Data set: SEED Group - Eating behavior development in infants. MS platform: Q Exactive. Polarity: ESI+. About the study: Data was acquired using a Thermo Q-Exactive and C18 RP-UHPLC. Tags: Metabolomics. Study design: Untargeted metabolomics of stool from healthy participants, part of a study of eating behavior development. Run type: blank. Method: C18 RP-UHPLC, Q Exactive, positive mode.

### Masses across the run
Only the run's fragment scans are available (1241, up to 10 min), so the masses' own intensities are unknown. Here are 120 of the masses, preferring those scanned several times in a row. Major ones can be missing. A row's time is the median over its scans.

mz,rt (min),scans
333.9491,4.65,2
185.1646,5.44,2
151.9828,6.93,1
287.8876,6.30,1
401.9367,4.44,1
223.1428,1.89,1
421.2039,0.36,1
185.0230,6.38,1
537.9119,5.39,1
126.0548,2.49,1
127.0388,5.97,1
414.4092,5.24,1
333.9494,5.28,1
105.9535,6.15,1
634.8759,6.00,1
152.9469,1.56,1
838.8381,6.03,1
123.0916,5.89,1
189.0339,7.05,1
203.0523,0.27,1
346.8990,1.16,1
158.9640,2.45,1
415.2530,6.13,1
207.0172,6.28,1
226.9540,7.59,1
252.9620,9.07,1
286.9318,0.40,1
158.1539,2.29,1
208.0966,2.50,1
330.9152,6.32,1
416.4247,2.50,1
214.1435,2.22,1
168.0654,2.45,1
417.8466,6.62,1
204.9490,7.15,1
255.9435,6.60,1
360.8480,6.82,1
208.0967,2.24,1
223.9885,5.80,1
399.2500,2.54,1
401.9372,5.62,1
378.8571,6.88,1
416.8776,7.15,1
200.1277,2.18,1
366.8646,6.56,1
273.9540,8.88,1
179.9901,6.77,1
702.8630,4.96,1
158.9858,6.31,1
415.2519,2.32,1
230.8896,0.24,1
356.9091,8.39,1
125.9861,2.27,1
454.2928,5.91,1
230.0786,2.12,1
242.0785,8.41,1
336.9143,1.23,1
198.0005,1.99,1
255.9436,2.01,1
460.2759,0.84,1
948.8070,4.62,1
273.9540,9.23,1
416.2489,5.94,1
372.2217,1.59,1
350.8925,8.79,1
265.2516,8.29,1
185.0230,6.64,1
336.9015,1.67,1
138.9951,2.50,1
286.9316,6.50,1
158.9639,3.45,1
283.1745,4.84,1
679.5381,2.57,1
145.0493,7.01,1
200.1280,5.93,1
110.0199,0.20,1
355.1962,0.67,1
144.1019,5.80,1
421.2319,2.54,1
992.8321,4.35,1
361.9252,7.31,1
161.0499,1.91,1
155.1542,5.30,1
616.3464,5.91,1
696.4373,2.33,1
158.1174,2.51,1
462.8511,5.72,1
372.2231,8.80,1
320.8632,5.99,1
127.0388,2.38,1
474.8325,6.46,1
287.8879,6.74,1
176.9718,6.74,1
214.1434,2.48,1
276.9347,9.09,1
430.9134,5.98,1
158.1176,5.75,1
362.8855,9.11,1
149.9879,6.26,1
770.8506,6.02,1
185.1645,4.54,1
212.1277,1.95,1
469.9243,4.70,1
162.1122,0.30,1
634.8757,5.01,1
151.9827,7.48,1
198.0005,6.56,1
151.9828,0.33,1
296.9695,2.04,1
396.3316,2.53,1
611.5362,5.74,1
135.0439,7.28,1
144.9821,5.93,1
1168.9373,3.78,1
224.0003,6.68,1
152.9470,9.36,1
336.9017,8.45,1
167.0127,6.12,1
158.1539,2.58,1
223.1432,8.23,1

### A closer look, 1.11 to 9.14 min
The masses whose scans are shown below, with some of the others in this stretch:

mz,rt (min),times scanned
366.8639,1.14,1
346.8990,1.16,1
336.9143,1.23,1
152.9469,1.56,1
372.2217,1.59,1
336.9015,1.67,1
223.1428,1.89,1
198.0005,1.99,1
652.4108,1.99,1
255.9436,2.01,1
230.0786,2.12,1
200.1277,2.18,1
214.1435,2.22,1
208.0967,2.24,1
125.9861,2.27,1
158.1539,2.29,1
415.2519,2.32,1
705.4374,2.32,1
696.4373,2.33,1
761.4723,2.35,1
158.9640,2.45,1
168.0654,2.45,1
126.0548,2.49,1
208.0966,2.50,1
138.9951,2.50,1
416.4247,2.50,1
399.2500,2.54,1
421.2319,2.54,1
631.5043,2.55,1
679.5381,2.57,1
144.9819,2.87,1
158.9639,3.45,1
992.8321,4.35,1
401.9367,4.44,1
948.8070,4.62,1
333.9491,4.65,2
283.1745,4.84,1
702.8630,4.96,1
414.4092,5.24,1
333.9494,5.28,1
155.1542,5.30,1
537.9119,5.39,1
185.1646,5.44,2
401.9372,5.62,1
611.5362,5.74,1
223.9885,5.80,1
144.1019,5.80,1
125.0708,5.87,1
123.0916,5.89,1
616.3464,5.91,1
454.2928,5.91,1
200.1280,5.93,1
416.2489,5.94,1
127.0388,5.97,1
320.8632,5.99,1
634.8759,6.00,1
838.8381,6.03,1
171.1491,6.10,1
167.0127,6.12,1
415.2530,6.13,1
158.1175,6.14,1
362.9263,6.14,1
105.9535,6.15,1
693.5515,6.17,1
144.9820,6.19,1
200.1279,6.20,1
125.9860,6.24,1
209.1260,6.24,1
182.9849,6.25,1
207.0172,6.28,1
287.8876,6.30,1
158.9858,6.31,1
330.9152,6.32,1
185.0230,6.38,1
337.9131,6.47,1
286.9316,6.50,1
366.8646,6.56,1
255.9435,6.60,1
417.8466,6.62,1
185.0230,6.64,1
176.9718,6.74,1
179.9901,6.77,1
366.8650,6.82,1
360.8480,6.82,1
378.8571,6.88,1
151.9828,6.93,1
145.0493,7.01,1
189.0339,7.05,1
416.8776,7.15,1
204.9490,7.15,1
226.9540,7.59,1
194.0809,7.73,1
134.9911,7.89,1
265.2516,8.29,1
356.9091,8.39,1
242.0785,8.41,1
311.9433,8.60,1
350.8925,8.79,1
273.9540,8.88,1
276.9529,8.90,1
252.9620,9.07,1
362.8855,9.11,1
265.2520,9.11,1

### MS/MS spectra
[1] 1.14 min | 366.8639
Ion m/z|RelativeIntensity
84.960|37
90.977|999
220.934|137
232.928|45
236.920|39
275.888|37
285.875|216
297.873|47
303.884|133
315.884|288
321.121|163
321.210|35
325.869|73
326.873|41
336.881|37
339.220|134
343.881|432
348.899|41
Likely inorganic or metal-containing ion. Estimated probability 0.80.

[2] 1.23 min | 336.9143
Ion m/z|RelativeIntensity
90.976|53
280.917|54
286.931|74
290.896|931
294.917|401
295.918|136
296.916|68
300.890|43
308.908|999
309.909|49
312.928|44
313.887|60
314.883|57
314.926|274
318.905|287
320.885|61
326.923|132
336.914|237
Likely inorganic or metal-containing ion. Estimated probability 0.65.

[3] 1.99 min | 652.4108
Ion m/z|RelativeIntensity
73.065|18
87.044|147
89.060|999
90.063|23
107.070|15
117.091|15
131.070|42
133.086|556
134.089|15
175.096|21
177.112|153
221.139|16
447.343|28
Tentative: HO-PEG14-OH (C28H58O15, [M+NH4]+), OCCOCCOCCOCCOCCOCCOCCOCCOCCOCCOCCOCCOCCOCCO, or a close isomer.
Annotated peaks:
- 73.065 = C4H9O+
- 87.044 = C4H7O2+
- 89.060 = C4H9O2+
- 117.091 = C6H13O2+
- 131.070 = C6H11O3+
- 133.086 = C6H13O3+
- 175.096 = C8H15O4+
- 177.112 = C8H17O4+
- 221.139 = C10H21O5+

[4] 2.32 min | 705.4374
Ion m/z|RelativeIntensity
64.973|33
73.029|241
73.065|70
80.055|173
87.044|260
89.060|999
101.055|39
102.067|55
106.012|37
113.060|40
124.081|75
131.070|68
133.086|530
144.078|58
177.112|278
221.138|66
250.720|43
Low-mass fragments fit 133.086 C6H13O3+, 131.070 C6H11O3+, 89.060 C4H9O2+, 87.044 C4H7O2+, 73.065 C4H9O+, 73.029 C3H5O2+. Formula: undetermined. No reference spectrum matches.

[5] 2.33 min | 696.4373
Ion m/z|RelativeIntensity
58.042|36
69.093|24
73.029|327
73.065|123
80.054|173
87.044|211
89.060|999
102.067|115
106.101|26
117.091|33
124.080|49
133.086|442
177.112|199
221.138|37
[M+NH4]+ of C30H62O16; probably HO-PEG15-OH, OCCOCCOCCOCCOCCOCCOCCOCCOCCOCCOCCOCCOCCOCCOCCO or a near isomer. Estimated probability 0.88. Likely class: Organooxygen compounds.
Ranked candidates for C30H62O16 [M+NH4]+:
- HO-PEG15-OH, OCCOCCOCCOCCOCCOCCOCCOCCOCCOCCOCCOCCOCCOCCOCCO (0.43)
- other (0.57)
Annotated peaks:
- 73.029 = C3H5O2+
- 73.065 = C4H9O+
- 87.044 = C4H7O2+
- 89.060 = C4H9O2+
- 133.086 = C6H13O3+
- 177.112 = C8H17O4+

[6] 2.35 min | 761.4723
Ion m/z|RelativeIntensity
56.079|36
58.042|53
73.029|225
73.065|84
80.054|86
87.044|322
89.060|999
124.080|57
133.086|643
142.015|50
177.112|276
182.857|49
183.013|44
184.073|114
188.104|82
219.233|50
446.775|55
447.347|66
Low-mass fragments fit 133.086 C6H13O3+, 89.060 C4H9O2+, 87.044 C4H7O2+, 73.065 C4H9O+, 73.029 C3H5O2+. Formula: undetermined. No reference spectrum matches.

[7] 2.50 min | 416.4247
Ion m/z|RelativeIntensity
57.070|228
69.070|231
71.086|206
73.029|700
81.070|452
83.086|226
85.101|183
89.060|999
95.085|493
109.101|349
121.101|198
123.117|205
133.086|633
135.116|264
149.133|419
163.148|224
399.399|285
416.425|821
Ion formula C29H54N+; adduct and structure open. Estimated probability 0.90.
Annotated peaks:
- 57.070 = C4H9+
- 69.070 = C5H9+
- 71.086 = C5H11+
- 81.070 = C6H9+
- 83.086 = C6H11+
- 85.101 = C6H13+
- 95.085 = C7H11+
- 109.101 = C8H13+
- 121.101 = C9H13+
- 123.117 = C9H15+
- 135.116 = C10H15+
- 149.133 = C11H17+
- 163.148 = C12H19+
- 399.399 = C29H51+
- 416.425 = C29H54N+ (precursor)

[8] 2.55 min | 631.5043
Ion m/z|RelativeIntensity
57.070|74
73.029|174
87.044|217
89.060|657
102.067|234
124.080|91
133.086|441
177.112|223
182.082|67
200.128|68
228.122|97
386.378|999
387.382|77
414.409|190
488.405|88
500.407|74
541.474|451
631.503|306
Tentative composition C38H67N2O5+. Estimated probability 0.54.
Annotated peaks:
- 57.070 = C4H9+
- 73.029 = C3H5O2+
- 87.044 = C4H7O2+
- 200.128 = C10H18NO3+
- 228.122 = C11H18NO4+
- 386.378 = C27H48N+
- 414.409 = C29H52N+
- 541.474 = C35H61N2O2+
- 631.503 = C38H67N2O5+ (precursor)

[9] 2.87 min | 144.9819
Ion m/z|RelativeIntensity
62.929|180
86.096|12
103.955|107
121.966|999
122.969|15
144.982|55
Likely inorganic or metal-containing ion. Estimated probability 0.80.

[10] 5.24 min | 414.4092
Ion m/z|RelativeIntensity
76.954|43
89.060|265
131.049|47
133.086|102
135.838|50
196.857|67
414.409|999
Low-mass fragments fit 133.086 C6H13O3+, 89.060 C4H9O2+. Formula: undetermined. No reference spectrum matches.

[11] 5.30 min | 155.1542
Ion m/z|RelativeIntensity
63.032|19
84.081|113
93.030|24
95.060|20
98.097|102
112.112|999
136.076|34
Ion C9H19N2+, likely [M+H]+ of C9H18N2; structure open. Estimated probability 0.82.
Annotated peaks:
- 84.081 = C5H10N+
- 98.097 = C6H12N+
- 112.112 = C7H14N+

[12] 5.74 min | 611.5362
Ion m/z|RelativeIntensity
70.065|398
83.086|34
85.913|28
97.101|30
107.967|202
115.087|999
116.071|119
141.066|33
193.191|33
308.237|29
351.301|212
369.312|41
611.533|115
Ion C36H71N2O5+, likely [M+H]+ of C36H70N2O5; structure open. Estimated probability 0.96.
Ranked candidates for C36H70N2O5 [M+H]+:
- CCCCCCCCCCCCCC(CC(=O)NC(CCCN)C(=O)O)OC(=O)CCCCCCCCCCCC(C)C (in silico) (0.08)
- CC(C)CCCCCCCCCCCC(=O)OC(CCCCCCCCCCC(C)C)CC(=O)NC(CCCN)C(=O)O (in silico) (0.03)
- other (0.89)
Annotated peaks:
- 70.065 = C4H8N+
- 115.087 = C5H11N2O+
- 116.071 = C5H10NO2+
- 351.301 = C21H39N2O2+
- 369.312 = C21H41N2O3+
- 611.533 = C36H71N2O5+ (precursor)

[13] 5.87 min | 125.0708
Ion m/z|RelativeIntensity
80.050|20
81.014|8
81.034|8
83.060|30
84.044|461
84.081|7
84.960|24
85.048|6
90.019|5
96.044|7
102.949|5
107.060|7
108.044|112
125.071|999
Ion formula C6H9N2O+; adduct and structure open. Estimated probability 1.00.
Annotated peaks:
- 80.050 = C5H6N+
- 83.060 = C4H7N2+
- 84.044 = C4H6NO+
- 108.044 = C6H6NO+
- 125.071 = C6H9N2O+ (precursor)

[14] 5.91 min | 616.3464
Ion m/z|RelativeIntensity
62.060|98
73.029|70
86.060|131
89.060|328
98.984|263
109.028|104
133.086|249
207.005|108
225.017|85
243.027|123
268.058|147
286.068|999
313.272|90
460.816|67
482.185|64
Ion C27H55NO12P+, likely [M+H]+ of C27H54NO12P; structure open. Estimated probability 0.78.
Ranked candidates for C27H54NO12P [M+H]+:
- CCCCCCCCCCCCCCCC(=O)OCC(O)COC1OC(COP(=O)(O)OCCN)C(O)C(O)C1O (in silico) (0.16)
- other (0.84)
Annotated peaks:
- 62.060 = C2H8NO+
- 73.029 = C3H5O2+
- 86.060 = C4H8NO+
- 89.060 = C4H9O2+
- 98.984 = H4O4P+
- 109.028 = C6H5O2+
- 133.086 = C6H13O3+
- 207.005 = C6H8O6P+
- 243.027 = C6H12O8P+
- 268.058 = C8H15NO7P+
- 286.068 = C8H17NO8P+

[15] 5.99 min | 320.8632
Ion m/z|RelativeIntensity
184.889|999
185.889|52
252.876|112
Likely inorganic or metal-containing ion. Estimated probability 0.80.

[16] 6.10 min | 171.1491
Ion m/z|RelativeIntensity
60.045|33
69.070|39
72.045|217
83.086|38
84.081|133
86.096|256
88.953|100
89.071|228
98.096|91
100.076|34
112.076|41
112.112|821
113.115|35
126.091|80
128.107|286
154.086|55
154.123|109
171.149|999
Ion formula C9H19N2O+; adduct and structure open. Estimated probability 1.00.
Annotated peaks:
- 60.045 = C2H6NO+
- 69.070 = C5H9+
- 72.045 = C3H6NO+
- 83.086 = C6H11+
- 84.081 = C5H10N+
- 86.096 = C5H12N+
- 89.071 = C3H9N2O+
- 98.096 = C6H12N+
- 100.076 = C5H10NO+
- 112.076 = C6H10NO+
- 112.112 = C7H14N+
- 126.091 = C7H12NO+
- 128.107 = C7H14NO+
- 154.123 = C9H16NO+
- 171.149 = C9H19N2O+ (precursor)

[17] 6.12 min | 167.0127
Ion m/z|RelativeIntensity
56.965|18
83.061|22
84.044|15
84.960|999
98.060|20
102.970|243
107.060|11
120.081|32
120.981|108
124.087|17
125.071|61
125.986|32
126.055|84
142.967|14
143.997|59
Likely calcium adduct ion: CaC5H7N2O2+. Estimated probability 0.65.

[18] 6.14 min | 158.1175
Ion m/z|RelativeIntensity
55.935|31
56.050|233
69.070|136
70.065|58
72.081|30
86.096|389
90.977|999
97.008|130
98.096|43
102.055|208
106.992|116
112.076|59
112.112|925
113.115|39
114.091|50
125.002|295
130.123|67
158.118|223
Ion C8H16NO2+, likely [M+H]+ of C8H15NO2; structure open. Estimated probability 0.88. Likely class: Carboxylic acids and derivatives.
Ranked candidates for C8H15NO2 [M+H]+:
- 2-(ethenylamino)-4-methylpentanoic acid, C=CNC(CC(C)C)C(=O)O (0.07)
- 2-methyl-4-(2-methylpropyl)-1,3-oxazolidin-5-one, CC(C)CC1NC(C)OC1=O (0.07)
- other (0.86)
Annotated peaks:
- 56.050 = C3H6N+
- 69.070 = C5H9+
- 70.065 = C4H8N+
- 86.096 = C5H12N+
- 98.096 = C6H12N+
- 102.055 = C4H8NO2+
- 112.076 = C6H10NO+
- 112.112 = C7H14N+
- 114.091 = C6H12NO+
- 130.123 = C7H16NO+
- 158.118 = C8H16NO2+ (precursor)

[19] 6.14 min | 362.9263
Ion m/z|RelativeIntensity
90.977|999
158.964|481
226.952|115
Likely salt cluster ion. Estimated probability 0.94.

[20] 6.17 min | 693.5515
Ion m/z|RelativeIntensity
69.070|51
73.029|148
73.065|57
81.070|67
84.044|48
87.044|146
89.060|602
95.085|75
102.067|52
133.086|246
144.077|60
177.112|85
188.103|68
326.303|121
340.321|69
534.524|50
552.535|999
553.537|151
Low-mass fragments fit 144.077 C5H10N3O2+, 133.086 C6H13O3+, 95.085 C7H11+, 89.060 C4H9O2+, 87.044 C4H7O2+, 81.070 C6H9+, 73.065 C4H9O+, 73.029 C3H5O2+, 69.070 C5H9+. Formula: undetermined. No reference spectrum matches.

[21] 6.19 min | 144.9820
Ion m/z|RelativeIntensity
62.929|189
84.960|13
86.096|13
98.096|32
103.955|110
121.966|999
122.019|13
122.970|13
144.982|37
Likely inorganic or metal-containing ion. Estimated probability 0.80.

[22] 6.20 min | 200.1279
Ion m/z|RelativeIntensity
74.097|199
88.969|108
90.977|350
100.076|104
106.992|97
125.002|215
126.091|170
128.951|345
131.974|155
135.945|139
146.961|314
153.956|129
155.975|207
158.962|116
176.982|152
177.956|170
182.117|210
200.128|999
Tentative composition C10H18NO3+. Some main peaks are unassigned, so the spectrum may be mixed.

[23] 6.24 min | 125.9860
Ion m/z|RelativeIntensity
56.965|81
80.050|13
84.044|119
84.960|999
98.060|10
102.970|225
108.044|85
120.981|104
Likely calcium adduct ion: CaC3H4NO2+. Estimated probability 0.65.

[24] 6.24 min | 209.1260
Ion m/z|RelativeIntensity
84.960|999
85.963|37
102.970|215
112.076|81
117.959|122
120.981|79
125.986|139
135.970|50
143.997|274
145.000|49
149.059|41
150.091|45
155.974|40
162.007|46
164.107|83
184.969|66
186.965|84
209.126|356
Tentative composition C9H18N2NaO2+. Another ion of the same compound would help confirm this. Some main peaks are unassigned, so the spectrum may be mixed.

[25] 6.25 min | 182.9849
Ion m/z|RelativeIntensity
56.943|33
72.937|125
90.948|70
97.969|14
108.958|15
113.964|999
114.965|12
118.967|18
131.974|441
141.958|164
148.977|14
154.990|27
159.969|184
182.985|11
Likely inorganic or metal-containing ion. Estimated probability 0.80.

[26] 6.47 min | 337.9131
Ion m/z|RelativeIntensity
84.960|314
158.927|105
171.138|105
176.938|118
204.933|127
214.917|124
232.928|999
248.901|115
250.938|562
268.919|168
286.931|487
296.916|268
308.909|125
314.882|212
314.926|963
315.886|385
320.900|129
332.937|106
Likely inorganic or metal-containing ion. Estimated probability 0.80.

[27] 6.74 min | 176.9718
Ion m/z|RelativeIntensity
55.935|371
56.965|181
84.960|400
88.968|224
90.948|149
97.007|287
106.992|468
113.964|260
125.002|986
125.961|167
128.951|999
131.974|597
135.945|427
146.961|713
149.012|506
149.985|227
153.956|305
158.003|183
Likely inorganic or metal-containing ion. Estimated probability 0.80.

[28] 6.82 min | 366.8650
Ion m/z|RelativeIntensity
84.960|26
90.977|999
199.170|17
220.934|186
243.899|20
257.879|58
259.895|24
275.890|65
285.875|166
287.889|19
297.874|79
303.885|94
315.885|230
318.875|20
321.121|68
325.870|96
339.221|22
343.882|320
Likely inorganic or metal-containing ion. Estimated probability 0.80.

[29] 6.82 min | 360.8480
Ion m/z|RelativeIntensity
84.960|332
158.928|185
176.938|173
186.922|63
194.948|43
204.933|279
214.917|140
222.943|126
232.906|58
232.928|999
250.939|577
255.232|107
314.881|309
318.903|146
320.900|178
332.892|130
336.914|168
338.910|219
Likely inorganic or metal-containing ion. Estimated probability 0.80.

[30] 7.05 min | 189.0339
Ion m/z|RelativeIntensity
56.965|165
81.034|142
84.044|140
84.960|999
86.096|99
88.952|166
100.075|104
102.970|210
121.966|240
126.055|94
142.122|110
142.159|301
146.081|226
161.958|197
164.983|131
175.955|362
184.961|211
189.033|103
Low-mass fragments fit 126.055 C6H8NO2+, 84.044 C4H6NO+, 81.034 C5H5O+. Formula: undetermined. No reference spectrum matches.

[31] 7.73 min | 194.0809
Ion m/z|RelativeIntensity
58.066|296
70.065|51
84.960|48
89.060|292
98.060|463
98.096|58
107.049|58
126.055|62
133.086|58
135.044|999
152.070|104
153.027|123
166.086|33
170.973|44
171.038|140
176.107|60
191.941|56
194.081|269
Tentative composition C10H12NO3+. Another ion of the same compound would help confirm this. Estimated probability 0.82.
Annotated peaks:
- 58.066 = C3H8N+
- 70.065 = C4H8N+
- 89.060 = C4H9O2+
- 98.060 = C5H8NO+
- 107.049 = C7H7O+
- 126.055 = C6H8NO2+
- 135.044 = C8H7O2+
- 152.070 = C8H10NO2+
- 194.081 = C10H12NO3+ (precursor)

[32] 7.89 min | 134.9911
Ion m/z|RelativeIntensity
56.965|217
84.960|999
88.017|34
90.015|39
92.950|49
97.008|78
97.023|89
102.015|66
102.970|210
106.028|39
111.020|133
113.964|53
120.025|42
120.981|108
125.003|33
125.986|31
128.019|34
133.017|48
Likely inorganic or metal-containing ion. A better scan would help confirm this. Estimated probability 0.78.

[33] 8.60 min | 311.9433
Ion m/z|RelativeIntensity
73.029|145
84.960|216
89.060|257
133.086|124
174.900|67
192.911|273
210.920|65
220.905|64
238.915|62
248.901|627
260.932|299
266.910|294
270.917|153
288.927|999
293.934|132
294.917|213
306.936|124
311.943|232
Likely inorganic or metal-containing ion. Estimated probability 0.80.

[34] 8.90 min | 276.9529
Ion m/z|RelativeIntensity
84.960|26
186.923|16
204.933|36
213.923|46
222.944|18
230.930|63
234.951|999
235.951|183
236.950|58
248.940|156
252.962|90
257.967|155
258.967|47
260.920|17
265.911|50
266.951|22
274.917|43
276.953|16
Likely inorganic or metal-containing ion. Estimated probability 0.80.

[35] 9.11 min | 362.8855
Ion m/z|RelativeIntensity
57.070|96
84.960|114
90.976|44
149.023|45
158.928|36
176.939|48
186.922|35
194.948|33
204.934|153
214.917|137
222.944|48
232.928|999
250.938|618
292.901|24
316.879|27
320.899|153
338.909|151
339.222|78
Likely inorganic or metal-containing ion. Estimated probability 0.80.

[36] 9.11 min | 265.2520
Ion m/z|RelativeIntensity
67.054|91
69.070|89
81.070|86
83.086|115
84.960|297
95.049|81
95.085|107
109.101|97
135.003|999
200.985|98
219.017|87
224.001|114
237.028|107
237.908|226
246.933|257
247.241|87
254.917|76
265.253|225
Tentative composition C18H33O+. Another ion of the same compound would help confirm this. Some main peaks are unassigned, so the spectrum may be mixed.

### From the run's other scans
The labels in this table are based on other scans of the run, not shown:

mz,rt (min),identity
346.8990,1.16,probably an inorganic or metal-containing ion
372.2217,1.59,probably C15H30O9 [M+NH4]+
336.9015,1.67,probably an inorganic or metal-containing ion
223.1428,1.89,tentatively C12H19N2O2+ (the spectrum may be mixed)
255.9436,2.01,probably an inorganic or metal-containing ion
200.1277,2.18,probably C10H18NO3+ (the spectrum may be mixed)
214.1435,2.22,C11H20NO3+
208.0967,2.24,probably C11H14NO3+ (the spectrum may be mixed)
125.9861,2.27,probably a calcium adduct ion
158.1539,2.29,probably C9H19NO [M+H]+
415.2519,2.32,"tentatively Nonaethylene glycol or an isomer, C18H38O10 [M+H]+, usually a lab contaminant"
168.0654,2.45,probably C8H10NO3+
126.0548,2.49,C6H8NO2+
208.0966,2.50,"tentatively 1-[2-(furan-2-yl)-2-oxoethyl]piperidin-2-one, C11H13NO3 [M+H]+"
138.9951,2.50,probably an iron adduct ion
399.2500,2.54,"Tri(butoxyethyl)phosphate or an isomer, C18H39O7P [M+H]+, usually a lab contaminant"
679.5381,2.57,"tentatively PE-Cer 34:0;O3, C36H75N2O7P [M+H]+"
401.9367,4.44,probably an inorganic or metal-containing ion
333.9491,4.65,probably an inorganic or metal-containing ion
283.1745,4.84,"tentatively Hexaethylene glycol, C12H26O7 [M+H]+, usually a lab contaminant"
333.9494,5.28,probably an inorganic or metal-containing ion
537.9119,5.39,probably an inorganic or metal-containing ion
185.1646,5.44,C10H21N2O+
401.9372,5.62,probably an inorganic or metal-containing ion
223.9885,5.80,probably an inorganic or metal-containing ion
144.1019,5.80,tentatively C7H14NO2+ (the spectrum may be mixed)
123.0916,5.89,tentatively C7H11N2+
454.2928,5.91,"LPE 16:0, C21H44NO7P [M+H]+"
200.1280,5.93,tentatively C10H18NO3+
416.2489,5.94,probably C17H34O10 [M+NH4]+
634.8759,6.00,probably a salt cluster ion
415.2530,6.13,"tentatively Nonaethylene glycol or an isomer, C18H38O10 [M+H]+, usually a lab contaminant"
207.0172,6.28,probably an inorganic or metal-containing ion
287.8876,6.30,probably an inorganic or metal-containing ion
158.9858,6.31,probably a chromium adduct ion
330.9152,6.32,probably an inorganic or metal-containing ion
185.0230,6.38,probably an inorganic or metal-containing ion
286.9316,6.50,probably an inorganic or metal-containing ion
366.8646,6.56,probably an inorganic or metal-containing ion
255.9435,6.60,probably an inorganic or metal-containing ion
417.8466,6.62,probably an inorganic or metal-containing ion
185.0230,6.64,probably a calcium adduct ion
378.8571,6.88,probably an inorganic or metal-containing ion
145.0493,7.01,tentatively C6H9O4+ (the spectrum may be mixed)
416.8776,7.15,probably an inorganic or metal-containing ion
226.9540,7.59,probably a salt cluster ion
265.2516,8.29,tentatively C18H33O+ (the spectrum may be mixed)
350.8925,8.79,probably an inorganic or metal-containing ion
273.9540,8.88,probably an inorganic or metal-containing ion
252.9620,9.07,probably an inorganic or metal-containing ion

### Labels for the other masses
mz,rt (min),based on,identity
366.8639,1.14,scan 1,probably an inorganic or metal-containing ion
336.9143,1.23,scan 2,probably an inorganic or metal-containing ion
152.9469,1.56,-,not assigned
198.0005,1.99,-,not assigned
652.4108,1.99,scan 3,"tentatively HO-PEG14-OH or an isomer, C28H58O15 [M+NH4]+, usually a lab contaminant"
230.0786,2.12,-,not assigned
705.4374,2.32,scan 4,not assigned
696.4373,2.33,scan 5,"likely HO-PEG15-OH or an isomer, C30H62O16 [M+NH4]+, usually a lab contaminant"
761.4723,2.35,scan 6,not assigned
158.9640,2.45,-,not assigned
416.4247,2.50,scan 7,C29H54N+
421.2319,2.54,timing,"probably [M+Na]+ of the molecule that gives 399.2500 (Tri(butoxyethyl)phosphate or an isomer), usually a lab contaminant"
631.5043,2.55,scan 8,tentatively C38H67N2O5+
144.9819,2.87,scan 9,probably an inorganic or metal-containing ion
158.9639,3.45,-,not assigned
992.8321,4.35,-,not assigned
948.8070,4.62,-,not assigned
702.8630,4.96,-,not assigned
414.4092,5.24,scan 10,not assigned
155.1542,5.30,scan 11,probably C9H18N2 [M+H]+
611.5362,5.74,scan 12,probably C36H70N2O5 [M+H]+
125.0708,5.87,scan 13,C6H9N2O+
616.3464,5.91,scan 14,probably C27H54NO12P [M+H]+
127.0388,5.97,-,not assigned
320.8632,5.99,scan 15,probably an inorganic or metal-containing ion
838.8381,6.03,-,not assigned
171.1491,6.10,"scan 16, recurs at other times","C9H19N2O+ (perhaps background, or a peak's tail)"
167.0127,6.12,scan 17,probably a calcium adduct ion
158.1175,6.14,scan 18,probably C8H15NO2 [M+H]+
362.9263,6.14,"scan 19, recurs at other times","probably a salt cluster ion (perhaps background, or a peak's tail)"
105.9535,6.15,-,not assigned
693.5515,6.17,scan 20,not assigned
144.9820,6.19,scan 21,probably an inorganic or metal-containing ion
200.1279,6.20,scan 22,tentatively C10H18NO3+ (the spectrum may be mixed)
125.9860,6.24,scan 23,probably a calcium adduct ion
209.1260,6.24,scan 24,tentatively C9H18N2NaO2+ (the spectrum may be mixed)
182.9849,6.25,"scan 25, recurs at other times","probably an inorganic or metal-containing ion (perhaps background, or a peak's tail)"
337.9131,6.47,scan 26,probably an inorganic or metal-containing ion
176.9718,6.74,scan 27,probably an inorganic or metal-containing ion
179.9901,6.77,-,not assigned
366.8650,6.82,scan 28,probably an inorganic or metal-containing ion
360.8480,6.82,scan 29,probably an inorganic or metal-containing ion
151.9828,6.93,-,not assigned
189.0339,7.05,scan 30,not assigned
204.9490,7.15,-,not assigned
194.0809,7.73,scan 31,tentatively C10H12NO3+
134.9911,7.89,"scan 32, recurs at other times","probably an inorganic or metal-containing ion (perhaps background, or a peak's tail)"
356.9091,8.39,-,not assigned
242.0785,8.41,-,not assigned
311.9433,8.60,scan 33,probably an inorganic or metal-containing ion
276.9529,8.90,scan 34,probably an inorganic or metal-containing ion
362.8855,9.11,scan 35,probably an inorganic or metal-containing ion
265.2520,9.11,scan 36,tentatively C18H33O+ (the spectrum may be mixed)

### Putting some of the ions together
- At 2.54 min, 2 masses probably come from one molecule, Tri(butoxyethyl)phosphate or an isomer (C18H39O7P), usually a lab contaminant: 399.2500 [M+H]+ and 421.2319 [M+Na]+.